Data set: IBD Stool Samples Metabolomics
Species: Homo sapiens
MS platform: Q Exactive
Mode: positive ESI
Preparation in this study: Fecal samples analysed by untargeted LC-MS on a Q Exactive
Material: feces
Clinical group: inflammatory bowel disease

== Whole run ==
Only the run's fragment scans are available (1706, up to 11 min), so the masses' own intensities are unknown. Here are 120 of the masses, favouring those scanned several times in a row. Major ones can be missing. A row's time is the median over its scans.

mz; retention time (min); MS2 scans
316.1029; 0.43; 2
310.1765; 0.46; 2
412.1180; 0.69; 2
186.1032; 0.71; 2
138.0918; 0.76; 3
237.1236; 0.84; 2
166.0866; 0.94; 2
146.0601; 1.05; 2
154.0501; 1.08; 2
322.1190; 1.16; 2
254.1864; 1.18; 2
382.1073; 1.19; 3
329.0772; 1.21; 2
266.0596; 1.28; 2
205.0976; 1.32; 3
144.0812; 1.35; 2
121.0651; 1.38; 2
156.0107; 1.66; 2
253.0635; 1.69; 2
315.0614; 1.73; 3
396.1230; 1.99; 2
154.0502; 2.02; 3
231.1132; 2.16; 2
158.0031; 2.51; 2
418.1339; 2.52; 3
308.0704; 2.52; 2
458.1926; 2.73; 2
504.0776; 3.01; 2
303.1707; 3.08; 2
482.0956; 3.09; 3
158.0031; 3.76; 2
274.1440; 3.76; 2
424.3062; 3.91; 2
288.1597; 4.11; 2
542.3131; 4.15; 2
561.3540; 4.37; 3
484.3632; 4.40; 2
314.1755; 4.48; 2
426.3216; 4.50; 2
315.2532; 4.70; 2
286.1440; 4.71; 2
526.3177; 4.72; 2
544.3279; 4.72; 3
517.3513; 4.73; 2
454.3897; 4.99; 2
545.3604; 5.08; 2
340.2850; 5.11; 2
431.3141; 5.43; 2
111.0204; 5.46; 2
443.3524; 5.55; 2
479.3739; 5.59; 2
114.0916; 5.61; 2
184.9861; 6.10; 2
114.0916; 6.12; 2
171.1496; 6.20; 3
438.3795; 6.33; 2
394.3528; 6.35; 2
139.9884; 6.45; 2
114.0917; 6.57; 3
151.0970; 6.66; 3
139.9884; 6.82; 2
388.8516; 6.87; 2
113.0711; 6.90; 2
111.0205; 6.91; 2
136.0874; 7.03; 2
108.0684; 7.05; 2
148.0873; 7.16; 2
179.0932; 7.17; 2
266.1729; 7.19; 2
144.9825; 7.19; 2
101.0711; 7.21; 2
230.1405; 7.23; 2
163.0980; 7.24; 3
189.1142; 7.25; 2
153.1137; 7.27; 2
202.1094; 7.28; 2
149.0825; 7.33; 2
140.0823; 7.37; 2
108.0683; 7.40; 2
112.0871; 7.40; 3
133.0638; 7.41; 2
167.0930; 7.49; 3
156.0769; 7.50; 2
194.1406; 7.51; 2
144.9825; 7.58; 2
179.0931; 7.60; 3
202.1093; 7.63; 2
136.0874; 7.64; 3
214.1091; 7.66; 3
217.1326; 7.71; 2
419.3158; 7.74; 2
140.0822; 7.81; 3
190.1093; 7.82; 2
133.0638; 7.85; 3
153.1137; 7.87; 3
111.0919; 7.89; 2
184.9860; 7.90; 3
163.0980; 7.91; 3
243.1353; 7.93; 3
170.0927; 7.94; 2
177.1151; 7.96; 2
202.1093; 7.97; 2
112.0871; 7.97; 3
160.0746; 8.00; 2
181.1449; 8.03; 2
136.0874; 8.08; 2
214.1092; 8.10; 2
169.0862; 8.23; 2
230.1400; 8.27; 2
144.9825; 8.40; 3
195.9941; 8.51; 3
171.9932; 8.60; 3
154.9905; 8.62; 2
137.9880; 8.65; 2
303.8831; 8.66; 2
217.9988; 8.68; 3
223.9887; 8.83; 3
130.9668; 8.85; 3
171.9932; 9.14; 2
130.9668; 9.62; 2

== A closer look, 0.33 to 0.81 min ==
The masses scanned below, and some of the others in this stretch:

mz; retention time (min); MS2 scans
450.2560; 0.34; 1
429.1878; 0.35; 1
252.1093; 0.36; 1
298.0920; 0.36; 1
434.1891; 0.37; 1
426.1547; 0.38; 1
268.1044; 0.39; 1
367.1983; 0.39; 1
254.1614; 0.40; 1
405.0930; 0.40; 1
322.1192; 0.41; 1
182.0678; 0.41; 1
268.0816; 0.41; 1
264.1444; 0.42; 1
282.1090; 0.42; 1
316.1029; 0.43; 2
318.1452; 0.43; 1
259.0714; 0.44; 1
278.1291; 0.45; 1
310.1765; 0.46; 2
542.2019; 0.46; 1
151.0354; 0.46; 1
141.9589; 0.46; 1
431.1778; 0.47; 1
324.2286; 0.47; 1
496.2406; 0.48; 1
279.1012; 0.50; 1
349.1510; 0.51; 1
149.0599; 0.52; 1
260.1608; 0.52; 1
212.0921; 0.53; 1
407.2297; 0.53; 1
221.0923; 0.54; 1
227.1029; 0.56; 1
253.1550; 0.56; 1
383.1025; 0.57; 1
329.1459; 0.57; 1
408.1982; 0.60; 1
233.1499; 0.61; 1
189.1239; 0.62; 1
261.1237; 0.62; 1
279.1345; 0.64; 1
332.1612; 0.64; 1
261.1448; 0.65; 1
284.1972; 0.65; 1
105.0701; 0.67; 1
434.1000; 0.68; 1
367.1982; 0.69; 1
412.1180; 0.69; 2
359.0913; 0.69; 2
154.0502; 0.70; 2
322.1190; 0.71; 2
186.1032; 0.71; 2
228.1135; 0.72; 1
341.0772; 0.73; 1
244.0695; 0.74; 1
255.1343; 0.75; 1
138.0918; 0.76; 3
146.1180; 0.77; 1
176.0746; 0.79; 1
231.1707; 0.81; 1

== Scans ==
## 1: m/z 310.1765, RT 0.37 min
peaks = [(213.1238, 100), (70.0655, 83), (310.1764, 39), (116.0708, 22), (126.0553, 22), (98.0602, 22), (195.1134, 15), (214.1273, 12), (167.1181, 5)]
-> [M+H]+ of C15H23N3O4; probably Pro-Pro-Pro, O=C(O)C1CCCN1C(=O)C1CCCN1C(=O)C1CCCN1 or a near isomer.
Annotated peaks: 310.1764 = precursor; 213.1238 = C10H17N2O3+; 195.1134 = C10H15N2O2+; 167.1181 = C9H15N2O+; 126.0553 = C6H8NO2+; 116.0708 = C5H10NO2+; 98.0602 = C5H8NO+; 70.0655 = C4H8N+

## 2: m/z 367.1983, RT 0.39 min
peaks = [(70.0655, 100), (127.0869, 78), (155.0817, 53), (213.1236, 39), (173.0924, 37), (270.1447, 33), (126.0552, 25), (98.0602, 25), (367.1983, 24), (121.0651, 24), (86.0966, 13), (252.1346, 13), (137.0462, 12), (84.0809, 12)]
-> Tentatively NCC(=O)N1CCCC1C(=O)N1CCCC1C(=O)N1CCCC1C(=O)O or a related isomer (C17H26N4O5, [M+H]+).
Annotated peaks: 367.1983 = precursor; 270.1447 = C12H20N3O4+; 252.1346 = C12H18N3O3+; 213.1236 = C10H17N2O3+; 173.0924 = C7H13N2O3+; 155.0817 = C7H11N2O2+; 137.0462 = C5H5N4O+; 127.0869 = C6H11N2O+; 126.0552 = C6H8NO2+; 121.0651 = C8H9O+; 98.0602 = C5H8NO+; 86.0966 = C5H12N+; 84.0809 = C5H10N+; 70.0655 = C4H8N+

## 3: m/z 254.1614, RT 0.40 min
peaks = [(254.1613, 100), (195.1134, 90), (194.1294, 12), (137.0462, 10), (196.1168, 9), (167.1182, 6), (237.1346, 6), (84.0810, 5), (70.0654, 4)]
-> Ion formula C11H20N5O2+; adduct and structure open.
Annotated peaks: 254.1613 = precursor; 237.1346 = C11H17N4O2+; 195.1134 = C10H15N2O2+; 194.1294 = C10H16N3O+; 167.1182 = C9H15N2O+; 137.0462 = C5H5N4O+; 84.0810 = C5H10N+; 70.0654 = C4H8N+

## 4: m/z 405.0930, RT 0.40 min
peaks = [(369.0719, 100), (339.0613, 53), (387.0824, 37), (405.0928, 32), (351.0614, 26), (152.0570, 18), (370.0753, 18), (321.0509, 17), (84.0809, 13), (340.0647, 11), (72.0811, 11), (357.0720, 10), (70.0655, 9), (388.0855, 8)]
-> Precursor loses H2O to 387.0824, 2 H2O to 369.0719, 3 H2O to 351.0614. Small ions: 84.0809 C5H10N+, 72.0811 C4H10N+, 70.0655 C4H8N+.

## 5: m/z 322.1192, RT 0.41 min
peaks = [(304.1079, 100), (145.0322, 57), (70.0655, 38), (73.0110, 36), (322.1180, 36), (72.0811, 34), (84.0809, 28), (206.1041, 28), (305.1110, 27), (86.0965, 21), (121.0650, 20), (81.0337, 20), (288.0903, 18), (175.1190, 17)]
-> Tentative composition C18H16N3O3+.

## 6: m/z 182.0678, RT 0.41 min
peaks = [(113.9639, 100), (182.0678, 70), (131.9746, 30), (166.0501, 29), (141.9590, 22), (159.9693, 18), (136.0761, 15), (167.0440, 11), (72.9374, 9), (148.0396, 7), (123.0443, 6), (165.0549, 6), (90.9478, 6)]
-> Tentative composition C6H8N5O2+. This scan alone may not settle the call. Some main peaks are unassigned, so the spectrum may be mixed.

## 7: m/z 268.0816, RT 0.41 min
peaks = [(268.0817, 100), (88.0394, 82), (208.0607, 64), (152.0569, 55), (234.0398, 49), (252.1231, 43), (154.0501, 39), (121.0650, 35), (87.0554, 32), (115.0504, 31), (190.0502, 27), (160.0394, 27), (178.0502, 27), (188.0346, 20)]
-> Tentative composition C12H14NO6+.
Annotated peaks: 268.0817 = precursor; 234.0398 = C11H8NO5+; 208.0607 = C10H10NO4+; 190.0502 = C10H8NO3+; 188.0346 = C10H6NO3+; 178.0502 = C9H8NO3+; 160.0394 = C9H6NO2+; 154.0501 = C7H8NO3+; 121.0650 = C8H9O+; 88.0394 = C3H6NO2+

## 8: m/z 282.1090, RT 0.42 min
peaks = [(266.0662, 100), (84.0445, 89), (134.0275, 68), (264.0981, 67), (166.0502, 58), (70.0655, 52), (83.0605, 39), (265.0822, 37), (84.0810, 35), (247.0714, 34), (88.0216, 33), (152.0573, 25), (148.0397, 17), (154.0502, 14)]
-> C12H16N3O5+; most likely C12H15N3O5 as [M+H]+. No structure assigned.
Annotated peaks: 265.0822 = C12H13N2O5+; 264.0981 = C12H14N3O4+; 247.0714 = C12H11N2O4+; 166.0502 = C8H8NO3+; 154.0502 = C7H8NO3+; 148.0397 = C8H6NO2+; 84.0810 = C5H10N+; 84.0445 = C4H6NO+; 83.0605 = C4H7N2+; 70.0655 = C4H8N+
Possible structures for C12H15N3O5 [M+H]+ (probability): N2-gamma-Glutamyl-p-hydrazinobenzoic acid, NC(CCC(=O)NNc1ccc(C(=O)O)cc1)C(=O)O (0.32); Anthglutin, NC(CCC(=O)NNc1ccccc1C(=O)O)C(=O)O (0.06); something else (0.62)

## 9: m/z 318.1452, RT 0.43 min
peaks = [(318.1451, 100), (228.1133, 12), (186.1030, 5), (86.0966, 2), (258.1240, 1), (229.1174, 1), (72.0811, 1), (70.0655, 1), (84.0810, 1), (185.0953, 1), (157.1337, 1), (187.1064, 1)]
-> C16H20N3O4+; most likely C16H19N3O4 as [M+H]+. No structure assigned.
Annotated peaks: 318.1451 = precursor; 258.1240 = C14H16N3O2+; 228.1133 = C13H14N3O+; 186.1030 = C11H12N3+; 86.0966 = C5H12N+; 84.0810 = C5H10N+; 72.0811 = C4H10N+; 70.0655 = C4H8N+

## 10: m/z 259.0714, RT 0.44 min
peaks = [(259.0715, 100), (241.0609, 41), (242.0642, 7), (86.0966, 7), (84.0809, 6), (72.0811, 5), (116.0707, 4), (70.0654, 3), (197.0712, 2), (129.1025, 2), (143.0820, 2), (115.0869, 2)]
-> C13H11N2O4+; most likely C13H10N2O4 as [M+H]+. No structure assigned.
Annotated peaks: 259.0715 = precursor; 241.0609 = C13H9N2O3+; 197.0712 = C12H9N2O+

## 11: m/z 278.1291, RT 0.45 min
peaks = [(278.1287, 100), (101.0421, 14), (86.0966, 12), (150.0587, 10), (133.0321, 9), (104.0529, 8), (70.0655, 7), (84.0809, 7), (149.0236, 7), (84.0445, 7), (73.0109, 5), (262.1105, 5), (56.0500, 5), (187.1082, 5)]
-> Small ions: 86.0966 C5H12N+, 84.0809 C5H10N+, 84.0445 C4H6NO+, 70.0655 C4H8N+, 56.0500 C3H6N+. Often a marker: 86.0966 (leucine or isoleucine immonium), 84.0809 (lysine or pipecolate immonium), 84.0445 (glutamate or glutamine fragment); isomers are possible.

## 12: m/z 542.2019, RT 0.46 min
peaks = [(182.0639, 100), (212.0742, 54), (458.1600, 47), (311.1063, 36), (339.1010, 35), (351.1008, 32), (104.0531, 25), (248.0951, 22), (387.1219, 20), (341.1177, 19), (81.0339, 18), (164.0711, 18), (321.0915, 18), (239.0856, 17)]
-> Small ions: 81.0339 C5H5O+.

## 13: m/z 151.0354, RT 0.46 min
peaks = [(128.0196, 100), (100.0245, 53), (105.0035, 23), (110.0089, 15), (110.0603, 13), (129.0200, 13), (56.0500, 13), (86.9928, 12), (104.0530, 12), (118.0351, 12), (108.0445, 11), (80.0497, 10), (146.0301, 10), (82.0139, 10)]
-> Probably not a sample metabolite as such: magnesium adduct ion, MgC5H7N2O2+.

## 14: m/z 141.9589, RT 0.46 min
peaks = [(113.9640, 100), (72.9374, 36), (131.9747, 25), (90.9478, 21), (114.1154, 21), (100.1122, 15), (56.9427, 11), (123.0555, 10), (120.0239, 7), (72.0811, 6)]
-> Likely inorganic or metal-containing ion.

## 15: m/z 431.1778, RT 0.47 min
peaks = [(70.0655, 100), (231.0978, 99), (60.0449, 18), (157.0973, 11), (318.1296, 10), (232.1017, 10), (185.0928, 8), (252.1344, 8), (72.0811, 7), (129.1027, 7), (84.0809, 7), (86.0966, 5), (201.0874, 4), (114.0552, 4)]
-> Tentative formulas, best first: C17H27N4O9+ 0.74. The first would be C17H26N4O9 as [M+H]+. If C17H27N4O9+: fragments: 318.1296 C12H20N3O7+, 252.1344 C12H18N3O3+, 231.0978 C9H15N2O5+, 201.0874 C8H13N2O4+, 185.0928 C8H13N2O3+, 157.0973 C7H13N2O2+, 129.1027 C6H13N2O+, 114.0552 C5H8NO2+, 86.0966 C5H12N+, 84.0809 C5H10N+, 72.0811 C4H10N+, 70.0655 C4H8N+, 60.0449 C2H6NO+.

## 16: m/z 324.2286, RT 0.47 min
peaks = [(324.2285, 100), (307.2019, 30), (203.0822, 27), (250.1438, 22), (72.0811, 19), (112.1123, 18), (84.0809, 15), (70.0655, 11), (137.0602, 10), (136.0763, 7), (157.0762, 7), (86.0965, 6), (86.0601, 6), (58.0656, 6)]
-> C17H30N3O3+; most likely C17H29N3O3 as [M+H]+. No structure assigned.
Annotated peaks: 324.2285 = precursor; 307.2019 = C17H27N2O3+; 250.1438 = C14H20NO3+; 157.0762 = C10H9N2+; 137.0602 = C8H9O2+; 136.0763 = C8H10NO+; 112.1123 = C7H14N+; 86.0965 = C5H12N+; 86.0601 = C4H8NO+; 84.0809 = C5H10N+; 72.0811 = C4H10N+; 70.0655 = C4H8N+; 58.0656 = C3H8N+
Possible structures for C17H29N3O3 [M+H]+ (probability): COc1cc(CCC(=O)NCCCCNCCCN)ccc1O (in silico) (0.07); COc1ccc(CCC(=O)NCCCCNCCCN)cc1O (in silico) (0.04); something else (0.89)

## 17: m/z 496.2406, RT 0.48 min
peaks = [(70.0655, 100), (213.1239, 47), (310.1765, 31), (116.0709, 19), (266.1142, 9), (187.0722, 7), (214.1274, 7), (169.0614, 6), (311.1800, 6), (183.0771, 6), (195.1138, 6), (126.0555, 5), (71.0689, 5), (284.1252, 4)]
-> Small ions: 169.0614 C7H9N2O3+, 126.0555 C6H8NO2+, 116.0709 C5H10NO2+, 70.0655 C4H8N+. Often a marker: 70.0655 (proline immonium); isomers are possible. Tentative formulas, best first: C22H34N5O8+ 0.21.

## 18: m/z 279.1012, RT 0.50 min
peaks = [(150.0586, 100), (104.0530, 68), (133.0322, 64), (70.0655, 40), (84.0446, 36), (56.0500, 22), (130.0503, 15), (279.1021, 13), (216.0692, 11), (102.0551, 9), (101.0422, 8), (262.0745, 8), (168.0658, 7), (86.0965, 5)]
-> gamma-Glutamylmethionine, C10H18N2O5S, [M+H]+, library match (level 2). SMILES CSCCC(NC(=O)CCC(N)C(=O)O)C(=O)O.
Annotated peaks: 279.1021 = precursor; 262.0745 = C10H16NO5S+; 216.0692 = C9H14NO3S+; 168.0658 = C8H10NO3+; 150.0586 = C5H12NO2S+ (piece *NC(CCSC)C(=O)O); 133.0322 = C5H9O2S+ (piece *C(CCSC)C(=O)O); 130.0503 = C5H8NO3+ (piece *C(=O)CCC(N)C(=O)O); 104.0530 = C4H10NS+; 102.0551 = C4H8NO2+ (piece *CCC(N)C(=O)O); 84.0446 = C4H6NO+; 56.0500 = C3H6N+

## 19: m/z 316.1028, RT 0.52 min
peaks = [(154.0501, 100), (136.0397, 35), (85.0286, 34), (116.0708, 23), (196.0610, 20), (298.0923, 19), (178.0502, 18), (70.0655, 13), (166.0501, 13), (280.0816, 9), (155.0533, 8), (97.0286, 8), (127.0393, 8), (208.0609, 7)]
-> C13H18NO8+; most likely C13H17NO8 as [M+H]+. No structure assigned.
Annotated peaks: 298.0923 = C13H16NO7+; 280.0816 = C13H14NO6+; 208.0609 = C10H10NO4+; 196.0610 = C9H10NO4+; 178.0502 = C9H8NO3+; 166.0501 = C8H8NO3+; 154.0501 = C7H8NO3+; 136.0397 = C7H6NO2+; 127.0393 = C6H7O3+; 116.0708 = C5H10NO2+; 97.0286 = C5H5O2+; 85.0286 = C4H5O2+; 70.0655 = C4H8N+
Possible structures for C13H17NO8 [M+H]+ (probability): O=C(O)c1cc(NC2OC(CO)C(O)C(O)C2O)ccc1O (0.11); O=C(O)c1ccc(O)c(NC2OC(CO)C(O)C(O)C2O)c1 (in silico) (0.06); O=C(O)c1ccc(NC2OC(CO)C(O)C(O)C2O)cc1O (0.03); O=C(O)c1cccc(NOC2OC(CO)C(O)C(O)C2O)c1 (0.03); something else (0.77)

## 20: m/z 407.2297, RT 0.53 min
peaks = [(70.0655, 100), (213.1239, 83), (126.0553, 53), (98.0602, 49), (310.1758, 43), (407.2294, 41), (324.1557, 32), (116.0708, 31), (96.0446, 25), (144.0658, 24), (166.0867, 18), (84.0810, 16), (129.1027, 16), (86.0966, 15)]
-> C20H31N4O5+; most likely C20H30N4O5 as [M+H]+. No structure assigned.
Annotated peaks: 407.2294 = precursor; 324.1557 = C15H22N3O5+; 310.1758 = C15H24N3O4+; 213.1239 = C10H17N2O3+; 166.0867 = C9H12NO2+; 144.0658 = C6H10NO3+; 129.1027 = C6H13N2O+; 126.0553 = C6H8NO2+; 116.0708 = C5H10NO2+; 98.0602 = C5H8NO+; 96.0446 = C5H6NO+; 86.0966 = C5H12N+; 84.0810 = C5H10N+; 70.0655 = C4H8N+
Possible structures for C20H30N4O5 [M+H]+ (probability): O=C(O)C1CCCN1C(=O)C1CCCN1C(=O)C1CCCN1C(=O)C1CCCN1 (in silico) (0.22); O=C(OC(=O)C1CCCN1C(=O)C1CCCN1)C1CCCN1C(=O)C1CCCN1 (0.03); something else (0.75)

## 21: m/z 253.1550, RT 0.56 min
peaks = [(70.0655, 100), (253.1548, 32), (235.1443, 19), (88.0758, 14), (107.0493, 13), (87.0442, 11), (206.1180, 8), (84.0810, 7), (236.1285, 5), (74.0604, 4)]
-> Ion formula C13H21N2O3+; adduct and structure open.
Annotated peaks: 253.1548 = precursor; 236.1285 = C13H18NO3+; 235.1443 = C13H19N2O2+; 206.1180 = C12H16NO2+; 107.0493 = C7H7O+; 88.0758 = C4H10NO+; 87.0442 = C4H7O2+; 84.0810 = C5H10N+; 74.0604 = C3H8NO+; 70.0655 = C4H8N+

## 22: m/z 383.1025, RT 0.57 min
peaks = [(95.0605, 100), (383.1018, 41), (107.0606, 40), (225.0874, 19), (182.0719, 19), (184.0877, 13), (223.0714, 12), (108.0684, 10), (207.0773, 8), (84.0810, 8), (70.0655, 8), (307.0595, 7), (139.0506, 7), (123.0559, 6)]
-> Tentative composition C15H19N4O6S+.
Annotated peaks: 383.1018 = precursor; 225.0874 = C10H13N2O4+; 223.0714 = C10H11N2O4+; 207.0773 = C10H11N2O3+; 184.0877 = C11H10N3+; 182.0719 = C11H8N3+; 139.0506 = C6H7N2O2+; 123.0559 = C6H7N2O+; 107.0606 = C6H7N2+; 95.0605 = C5H7N2+; 84.0810 = C5H10N+; 70.0655 = C4H8N+

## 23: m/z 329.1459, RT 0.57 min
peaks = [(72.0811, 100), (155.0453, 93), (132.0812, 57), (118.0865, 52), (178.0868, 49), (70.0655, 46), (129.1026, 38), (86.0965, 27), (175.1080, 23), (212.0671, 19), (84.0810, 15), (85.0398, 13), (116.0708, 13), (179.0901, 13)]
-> C13H21N4O6+; most likely C13H20N4O6 as [M+H]+. No structure assigned.
Annotated peaks: 212.0671 = C8H10N3O4+; 178.0868 = C10H12NO2+; 175.1080 = C7H15N2O3+; 155.0453 = C6H7N2O3+; 132.0812 = C9H10N+; 129.1026 = C6H13N2O+; 118.0865 = C5H12NO2+; 116.0708 = C5H10NO2+; 86.0965 = C5H12N+; 85.0398 = C3H5N2O+; 84.0810 = C5H10N+; 72.0811 = C4H10N+; 70.0655 = C4H8N+

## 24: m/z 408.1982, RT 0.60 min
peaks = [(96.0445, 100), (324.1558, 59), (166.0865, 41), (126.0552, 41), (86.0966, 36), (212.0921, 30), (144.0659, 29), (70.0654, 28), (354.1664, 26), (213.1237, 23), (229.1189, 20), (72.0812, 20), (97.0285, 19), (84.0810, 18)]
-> C16H30N3O9+; most likely C16H29N3O9 as [M+H]+. No structure assigned.
Annotated peaks: 354.1664 = C16H24N3O6+; 324.1558 = C15H22N3O5+; 229.1189 = C10H17N2O4+; 213.1237 = C10H17N2O3+; 212.0921 = C10H14NO4+; 166.0865 = C9H12NO2+; 144.0659 = C6H10NO3+; 126.0552 = C6H8NO2+; 97.0285 = C5H5O2+; 96.0445 = C5H6NO+; 86.0966 = C5H12N+; 84.0810 = C5H10N+; 72.0812 = C4H10N+; 70.0654 = C4H8N+

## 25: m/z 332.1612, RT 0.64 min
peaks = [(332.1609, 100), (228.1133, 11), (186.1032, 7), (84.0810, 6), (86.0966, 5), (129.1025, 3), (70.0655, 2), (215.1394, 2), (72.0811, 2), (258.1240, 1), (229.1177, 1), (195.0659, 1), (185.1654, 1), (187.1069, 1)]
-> Precursor loses C6H10O4 to 186.1032. Tentative formulas, best first: C17H22N3O4+ 0.52. The first would be C17H21N3O4 as [M+H]+. If C17H22N3O4+: peaks explained: 258.1240 C14H16N3O2+, 228.1133 C13H14N3O+, 195.0659 C10H11O4+, 186.1032 C11H12N3+, 129.1025 C6H13N2O+, 86.0966 C5H12N+, 84.0810 C5H10N+, 72.0811 C4H10N+, 70.0655 C4H8N+.

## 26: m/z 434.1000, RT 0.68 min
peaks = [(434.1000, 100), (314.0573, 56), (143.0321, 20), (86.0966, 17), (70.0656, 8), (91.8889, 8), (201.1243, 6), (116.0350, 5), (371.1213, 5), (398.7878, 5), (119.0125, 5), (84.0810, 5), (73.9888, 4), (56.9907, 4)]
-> [M+Na]+ of C17H21N3O7S; best candidate, uncertain: O=S(=O)(Nc1ccccn1)c1ccc(NC2OC(CO)C(O)C(O)C2O)cc1. Likely class: Benzene and substituted derivatives. This ion alone may not settle the call.
Annotated peaks: 434.1000 = precursor; 371.1213 = C17H20N2NaO6+; 314.0573 = C13H13N3NaO3S+; 201.1243 = C9H17N2O3+; 143.0321 = C4H8NaO4+; 116.0350 = C4H6NO3+; 86.0966 = C5H12N+; 84.0810 = C5H10N+; 70.0656 = C4H8N+

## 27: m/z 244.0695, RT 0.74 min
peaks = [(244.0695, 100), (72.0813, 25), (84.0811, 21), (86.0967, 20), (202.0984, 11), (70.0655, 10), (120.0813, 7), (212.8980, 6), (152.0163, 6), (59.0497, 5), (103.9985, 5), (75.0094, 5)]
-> Ion formula C10H11N3NaO3+; adduct and structure open. This ion alone may not settle the call.

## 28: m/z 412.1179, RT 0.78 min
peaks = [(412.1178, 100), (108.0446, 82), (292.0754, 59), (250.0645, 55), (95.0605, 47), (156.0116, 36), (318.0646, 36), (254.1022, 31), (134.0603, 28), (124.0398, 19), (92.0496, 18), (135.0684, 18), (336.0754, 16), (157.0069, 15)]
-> Appears at about the same time as scan 26, and the two masses fit one molecule, C17H21N3O7S, as [M+Na]+ there and [M+H]+ here. Likely O=S(=O)(Nc1ccccn1)c1ccc(NC2OC(CO)C(O)C(O)C2O)cc1 (C17H21N3O7S, [M+H]+). Likely class: Benzene and substituted derivatives.
Annotated peaks: 412.1178 = precursor; 318.0646 = C12H16NO7S+ (piece *S(=O)(=O)c1ccc(NC2OC(CO)C(O)C(O)C2O)cc1); 292.0754 = C13H14N3O3S+; 254.1022 = C12H16NO5+ (piece *c1ccc(NC2OC(CO)C(O)C(O)C2O)cc1); 250.0645 = C11H12N3O2S+ (piece *Nc1ccc(S(=O)(=O)Nc2ccccn2)cc1); 157.0069 = C5H5N2O2S+ (piece *S(=O)(=O)Nc1ccccn1); 156.0116 = C6H6NO2S+; 135.0684 = C8H9NO+•; 134.0603 = C8H8NO+; 124.0398 = C6H6NO2+; 108.0446 = C6H6NO+; 95.0605 = C5H7N2+ (piece *Nc1ccccn1); 92.0496 = C6H6N+
Possible structures for C17H21N3O7S [M+H]+ (probability): O=S(=O)(Nc1ccccn1)c1ccc(NC2OC(CO)C(O)C(O)C2O)cc1 (0.75); something else (0.25)

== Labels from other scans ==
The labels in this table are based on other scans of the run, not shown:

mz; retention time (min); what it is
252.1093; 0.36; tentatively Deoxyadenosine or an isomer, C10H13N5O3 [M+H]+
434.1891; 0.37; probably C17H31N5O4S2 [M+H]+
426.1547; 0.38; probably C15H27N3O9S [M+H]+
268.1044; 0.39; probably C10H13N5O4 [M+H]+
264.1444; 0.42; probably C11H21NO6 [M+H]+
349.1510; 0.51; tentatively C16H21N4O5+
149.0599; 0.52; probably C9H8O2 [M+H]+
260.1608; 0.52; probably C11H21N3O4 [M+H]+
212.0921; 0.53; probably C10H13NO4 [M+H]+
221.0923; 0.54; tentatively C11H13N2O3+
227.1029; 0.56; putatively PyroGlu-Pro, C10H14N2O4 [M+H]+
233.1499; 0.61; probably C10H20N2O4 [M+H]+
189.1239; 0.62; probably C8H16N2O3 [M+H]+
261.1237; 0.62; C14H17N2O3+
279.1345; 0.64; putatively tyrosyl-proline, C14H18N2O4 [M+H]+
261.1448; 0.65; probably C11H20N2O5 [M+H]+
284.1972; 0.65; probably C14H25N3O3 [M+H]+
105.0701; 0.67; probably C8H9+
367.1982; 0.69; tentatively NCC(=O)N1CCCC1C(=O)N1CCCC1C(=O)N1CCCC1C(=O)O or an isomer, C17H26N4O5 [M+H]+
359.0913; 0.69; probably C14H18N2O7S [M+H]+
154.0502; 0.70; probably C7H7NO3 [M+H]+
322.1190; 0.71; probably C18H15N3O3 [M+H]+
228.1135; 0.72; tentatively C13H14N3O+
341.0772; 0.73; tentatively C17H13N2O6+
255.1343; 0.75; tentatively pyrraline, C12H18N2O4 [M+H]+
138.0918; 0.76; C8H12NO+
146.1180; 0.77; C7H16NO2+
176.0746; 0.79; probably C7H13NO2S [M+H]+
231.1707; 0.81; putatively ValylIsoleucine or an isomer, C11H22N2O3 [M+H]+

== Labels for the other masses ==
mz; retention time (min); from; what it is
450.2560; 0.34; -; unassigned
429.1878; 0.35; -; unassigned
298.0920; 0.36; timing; probably [M+H-H2O]+ of the molecule that gives 316.1029 (C13H17NO8)
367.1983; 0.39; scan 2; tentatively NCC(=O)N1CCCC1C(=O)N1CCCC1C(=O)N1CCCC1C(=O)O or an isomer, C17H26N4O5 [M+H]+
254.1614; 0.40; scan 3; C11H20N5O2+
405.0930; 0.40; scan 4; unassigned
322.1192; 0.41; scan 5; tentatively C18H16N3O3+
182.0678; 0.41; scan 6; tentatively C6H8N5O2+ (the spectrum may be mixed)
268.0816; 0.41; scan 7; tentatively C12H14NO6+
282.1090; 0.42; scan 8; probably C12H15N3O5 [M+H]+
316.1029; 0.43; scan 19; probably C13H17NO8 [M+H]+
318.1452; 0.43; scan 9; probably C16H19N3O4 [M+H]+
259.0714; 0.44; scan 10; probably C13H10N2O4 [M+H]+
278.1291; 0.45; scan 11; unassigned
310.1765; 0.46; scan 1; likely Pro-Pro-Pro or an isomer, C15H23N3O4 [M+H]+
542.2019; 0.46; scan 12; unassigned
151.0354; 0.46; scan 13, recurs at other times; probably a magnesium adduct ion (perhaps background, or a peak's tail)
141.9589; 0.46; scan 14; probably an inorganic or metal-containing ion
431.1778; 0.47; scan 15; unassigned
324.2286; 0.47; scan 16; probably C17H29N3O3 [M+H]+
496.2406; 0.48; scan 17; unassigned
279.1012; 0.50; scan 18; putatively gamma-Glutamylmethionine, C10H18N2O5S [M+H]+
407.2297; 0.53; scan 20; probably C20H30N4O5 [M+H]+
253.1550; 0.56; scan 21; C13H21N2O3+
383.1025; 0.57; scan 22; tentatively C15H19N4O6S+
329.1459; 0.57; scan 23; probably C13H20N4O6 [M+H]+
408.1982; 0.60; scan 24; probably C16H29N3O9 [M+H]+
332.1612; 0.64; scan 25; unassigned
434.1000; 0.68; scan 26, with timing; probably [M+Na]+ of the molecule that gives 412.1180 (C17H21N3O7S)
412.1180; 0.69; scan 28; likely O=S(=O)(Nc1ccccn1)c1ccc(NC2OC(CO)C(O)C(O)C2O)cc1, C17H21N3O7S [M+H]+
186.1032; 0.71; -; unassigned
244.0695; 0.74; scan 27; probably C10H11N3NaO3+

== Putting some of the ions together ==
- At 0.43 min, 2 masses probably come from one molecule, C13H17NO8: 316.1029 [M+H]+ and 298.0920 [M+H-H2O]+.
- At 0.69 min, 2 masses probably come from one molecule, likely O=S(=O)(Nc1ccccn1)c1ccc(NC2OC(CO)C(O)C(O)C2O)cc1 (C17H21N3O7S): 412.1180 [M+H]+ and 434.1000 [M+Na]+.